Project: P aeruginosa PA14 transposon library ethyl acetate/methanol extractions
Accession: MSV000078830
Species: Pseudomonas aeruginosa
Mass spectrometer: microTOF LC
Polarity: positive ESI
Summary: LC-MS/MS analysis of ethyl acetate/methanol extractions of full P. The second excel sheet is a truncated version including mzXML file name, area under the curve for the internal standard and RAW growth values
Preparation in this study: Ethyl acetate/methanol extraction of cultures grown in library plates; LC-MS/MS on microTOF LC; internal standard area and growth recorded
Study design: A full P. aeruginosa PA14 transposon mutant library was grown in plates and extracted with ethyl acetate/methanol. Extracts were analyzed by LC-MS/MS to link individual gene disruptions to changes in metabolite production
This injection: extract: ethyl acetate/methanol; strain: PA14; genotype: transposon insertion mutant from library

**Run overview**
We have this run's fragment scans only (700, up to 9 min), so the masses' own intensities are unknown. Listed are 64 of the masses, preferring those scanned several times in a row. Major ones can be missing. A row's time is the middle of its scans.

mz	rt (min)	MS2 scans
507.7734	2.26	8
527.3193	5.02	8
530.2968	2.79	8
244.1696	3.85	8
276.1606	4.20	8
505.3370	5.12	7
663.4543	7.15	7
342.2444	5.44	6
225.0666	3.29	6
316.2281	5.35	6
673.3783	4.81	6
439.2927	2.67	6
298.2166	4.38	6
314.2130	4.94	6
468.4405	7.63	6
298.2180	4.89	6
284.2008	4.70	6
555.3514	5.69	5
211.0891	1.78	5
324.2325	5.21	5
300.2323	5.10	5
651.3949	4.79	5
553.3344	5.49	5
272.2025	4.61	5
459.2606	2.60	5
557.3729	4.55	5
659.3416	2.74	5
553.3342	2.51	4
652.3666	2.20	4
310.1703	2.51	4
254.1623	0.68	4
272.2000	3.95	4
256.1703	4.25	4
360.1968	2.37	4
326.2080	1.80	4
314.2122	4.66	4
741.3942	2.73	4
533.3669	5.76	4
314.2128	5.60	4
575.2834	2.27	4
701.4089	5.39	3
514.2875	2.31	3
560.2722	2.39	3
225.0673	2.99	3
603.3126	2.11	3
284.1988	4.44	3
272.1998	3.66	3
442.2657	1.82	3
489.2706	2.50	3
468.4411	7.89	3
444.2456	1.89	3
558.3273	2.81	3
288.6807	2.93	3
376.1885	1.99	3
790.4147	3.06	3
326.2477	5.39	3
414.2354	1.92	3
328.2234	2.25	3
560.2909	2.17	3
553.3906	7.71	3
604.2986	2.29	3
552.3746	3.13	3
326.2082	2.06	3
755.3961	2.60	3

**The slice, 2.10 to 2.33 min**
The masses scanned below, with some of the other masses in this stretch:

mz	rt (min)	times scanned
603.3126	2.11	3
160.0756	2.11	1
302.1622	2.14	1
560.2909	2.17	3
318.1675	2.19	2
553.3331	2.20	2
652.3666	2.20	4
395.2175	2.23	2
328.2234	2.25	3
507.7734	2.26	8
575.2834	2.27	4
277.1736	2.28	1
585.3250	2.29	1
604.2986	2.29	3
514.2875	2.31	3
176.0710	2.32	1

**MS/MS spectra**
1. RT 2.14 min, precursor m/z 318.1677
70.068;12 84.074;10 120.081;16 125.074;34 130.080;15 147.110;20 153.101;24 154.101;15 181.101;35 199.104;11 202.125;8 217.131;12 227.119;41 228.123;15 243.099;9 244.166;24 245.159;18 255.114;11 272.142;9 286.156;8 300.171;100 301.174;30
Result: Tentative composition C18H24NO4+. A better scan would help confirm this. Some main peaks are unassigned, so the spectrum may be mixed.

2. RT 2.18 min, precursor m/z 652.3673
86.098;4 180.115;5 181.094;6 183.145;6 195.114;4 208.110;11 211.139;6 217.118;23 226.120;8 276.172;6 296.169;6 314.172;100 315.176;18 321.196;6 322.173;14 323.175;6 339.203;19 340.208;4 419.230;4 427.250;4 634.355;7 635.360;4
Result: C30H50N7O9+; most likely C30H49N7O9 as [M+H]+. No structure assigned. Estimated probability 0.89. Class: Polypeptides.
Peak assignments:
- 634.355 = C30H48N7O8+ loss of H2O
- 321.196 = C21H25N2O+
- 226.120 = C10H16N3O3+
- 211.139 = C6H19N4O4+
- 195.114 = C10H15N2O2+
Possible structures for C30H49N7O9 [M+H]+ (probability):
- CC(C)CC(NC(=O)C1CCCN1C(=O)C(N)CCC(N)=O)C(=O)N1CCCC1C(=O)N1CCCC1C(=O)NC(C(=O)O)C(C)O (in silico): 0.13
- other: 0.87

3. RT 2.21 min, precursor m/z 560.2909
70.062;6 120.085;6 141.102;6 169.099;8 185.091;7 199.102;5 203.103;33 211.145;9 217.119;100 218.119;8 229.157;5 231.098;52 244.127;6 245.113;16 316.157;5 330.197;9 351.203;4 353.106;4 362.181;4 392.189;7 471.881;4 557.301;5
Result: C24H42N5O10+; most likely C24H41N5O10 as [M+H]+. No structure assigned. Estimated probability 0.89.
Peak assignments:
- 392.189 = C17H30NO9+
- 330.197 = C10H28N5O7+
- 316.157 = C11H26NO9+
- 245.113 = C10H17N2O5+
- 231.098 = C9H15N2O5+
- 218.119 = C13H16NO2+
- 217.119 = C9H17N2O4+
- 211.145 = C11H19N2O2+
- 203.103 = C8H15N2O4+
- 199.102 = C4H15N4O5+
- 185.091 = C8H13N2O3+
- 169.099 = C13H13+
- 141.102 = C7H13N2O+
Possible structures for C24H41N5O10 [M+H]+ (probability):
- CCC(C)C(NC(=O)C(CCC(=O)O)NC(=O)C(N)C(C)O)C(=O)N1CCCC1C(=O)NC(C(=O)O)C(C)O (in silico): 0.10
- CC(C)CC(NC(=O)C(CCC(=O)O)NC(=O)C(N)C(C)O)C(=O)N1CCCC1C(=O)NC(C(=O)O)C(C)O (in silico): 0.05
- other: 0.85

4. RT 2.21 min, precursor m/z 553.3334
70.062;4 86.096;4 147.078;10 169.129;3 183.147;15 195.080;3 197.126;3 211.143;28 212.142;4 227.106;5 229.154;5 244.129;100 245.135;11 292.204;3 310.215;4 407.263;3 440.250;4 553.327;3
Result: Tentatively CC(C)CC(N)C(=O)N1CCCC1C(=O)NC(C(=O)N1CCCC1C(=O)NC(CCC(N)=O)C(=O)O)C(C)C or a related isomer (C26H44N6O7, [M+H]+). Estimated probability 0.52.
Peak assignments:
- 244.129 = C10H18N3O4+
- 229.154 = C11H21N2O3+
- 211.143 = C11H19N2O2+
- 86.096 = C5H12N+

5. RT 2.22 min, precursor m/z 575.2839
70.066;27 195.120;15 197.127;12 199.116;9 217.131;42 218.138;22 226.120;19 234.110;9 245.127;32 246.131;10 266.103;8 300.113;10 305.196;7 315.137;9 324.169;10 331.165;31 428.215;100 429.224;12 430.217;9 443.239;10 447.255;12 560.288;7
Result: Tentatively NC(=O)CCC(NC(=O)C1CCCN1C(=O)C1CCCN1C(=O)C(N)Cc1ccccc1)C(=O)NC(CO)C(=O)O or a related isomer (C27H38N6O8, [M+H]+). Estimated probability 0.65. Class: Polypeptides. A better scan would help confirm this.
Peak assignments:
- 429.224 = C21H29N6O4+
- 70.066 = C4H8N+

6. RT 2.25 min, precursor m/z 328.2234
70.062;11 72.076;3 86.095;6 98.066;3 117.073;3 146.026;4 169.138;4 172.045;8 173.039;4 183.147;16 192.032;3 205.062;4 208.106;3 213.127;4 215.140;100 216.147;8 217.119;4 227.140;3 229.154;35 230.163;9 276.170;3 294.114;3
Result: Tentatively CCC(C)C(NC(=O)C1CCCN1C(=O)C(N)C(C)C)C(=O)O or a related isomer (C16H29N3O4, [M+H]+). Estimated probability 0.52.
Peak assignments:
- 230.163 = C14H20N3+
- 229.154 = C11H21N2O3+ loss of C5H9NO
- 215.140 = C10H19N2O3+
- 213.127 = C15H17O+
- 183.147 = C10H19N2O+
- 86.095 = C5H12N+

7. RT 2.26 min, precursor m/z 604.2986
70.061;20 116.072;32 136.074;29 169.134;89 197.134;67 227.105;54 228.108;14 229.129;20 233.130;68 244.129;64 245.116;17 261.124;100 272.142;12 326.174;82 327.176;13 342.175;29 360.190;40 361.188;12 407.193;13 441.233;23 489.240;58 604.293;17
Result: Tentative composition C29H42N5O9+. Estimated probability 0.61.
Peak assignments:
- 604.293 = C29H42N5O9+ precursor
- 489.240 = C24H33N4O7+
- 261.124 = C14H17N2O3+
- 245.116 = C15H17O3+
- 244.129 = C10H18N3O4+
- 229.129 = C9H17N4O3+
- 197.134 = C15H17+
- 169.134 = C9H17N2O+
- 116.072 = C5H10NO2+
Possible structures for C29H41N5O9 [M+H]+ (probability):
- beta-casochemotide-1, CC(C)C(NC(=O)C1CCCN1C(=O)C(N)Cc1ccc(O)cc1)C(=O)NC(CCC(=O)O)C(=O)N1CCCC1C(=O)O: 0.38
- CC(C)C(NC(=O)C1CCCN1)C(=O)NC(Cc1ccc(O)cc1)C(=O)NC(CCC(=O)O)C(=O)N1CCCC1C(=O)O (in silico): 0.03
- other: 0.59

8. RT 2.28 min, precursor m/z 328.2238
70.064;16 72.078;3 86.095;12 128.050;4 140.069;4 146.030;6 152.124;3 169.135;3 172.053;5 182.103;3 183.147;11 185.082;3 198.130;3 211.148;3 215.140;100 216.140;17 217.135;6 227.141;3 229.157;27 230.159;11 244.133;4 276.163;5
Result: C16H30N3O4+; most likely C16H29N3O4 as [M+H]+. No structure assigned. Estimated probability 0.95.
Peak assignments:
- 217.135 = C13H17N2O+
- 216.140 = C14H18NO+
- 215.140 = C10H19N2O3+
- 183.147 = C10H19N2O+
- 86.095 = C5H12N+
- 70.064 = C4H8N+
Possible structures for C16H29N3O4 [M+H]+ (probability):
- Ile-Pro-Val, CCC(C)C(N)C(=O)N1CCCC1C(=O)NC(C(=O)O)C(C)C: 0.29
- Leu-Pro-Val, CC(C)CC(N)C(=O)N1CCCC1C(=O)NC(C(=O)O)C(C)C: 0.10
- CCC(C)C(NC(=O)C1CCCN1C(=O)C(N)C(C)C)C(=O)O: 0.03
- other: 0.58

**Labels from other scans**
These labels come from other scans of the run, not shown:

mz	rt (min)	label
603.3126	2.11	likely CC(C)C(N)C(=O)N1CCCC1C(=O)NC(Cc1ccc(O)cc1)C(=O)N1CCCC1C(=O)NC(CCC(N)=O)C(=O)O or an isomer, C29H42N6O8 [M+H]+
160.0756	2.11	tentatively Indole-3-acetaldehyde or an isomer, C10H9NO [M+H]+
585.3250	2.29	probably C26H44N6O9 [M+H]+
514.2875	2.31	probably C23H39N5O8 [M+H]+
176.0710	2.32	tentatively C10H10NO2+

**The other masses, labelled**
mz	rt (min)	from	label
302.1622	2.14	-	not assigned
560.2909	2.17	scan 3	probably C24H41N5O10 [M+H]+
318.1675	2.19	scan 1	tentatively C18H24NO4+ (the spectrum may be mixed)
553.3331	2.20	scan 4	tentatively CC(C)CC(N)C(=O)N1CCCC1C(=O)NC(C(=O)N1CCCC1C(=O)NC(CCC(N)=O)C(=O)O)C(C)C or an isomer, C26H44N6O7 [M+H]+
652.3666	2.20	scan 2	probably C30H49N7O9 [M+H]+
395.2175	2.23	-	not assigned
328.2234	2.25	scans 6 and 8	tentatively CCC(C)C(NC(=O)C1CCCN1C(=O)C(N)C(C)C)C(=O)O or an isomer, C16H29N3O4 [M+H]+
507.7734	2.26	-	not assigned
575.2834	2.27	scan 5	tentatively NC(=O)CCC(NC(=O)C1CCCN1C(=O)C1CCCN1C(=O)C(N)Cc1ccccc1)C(=O)NC(CO)C(=O)O or an isomer, C27H38N6O8 [M+H]+
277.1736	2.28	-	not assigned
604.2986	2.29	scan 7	tentatively C29H42N5O9+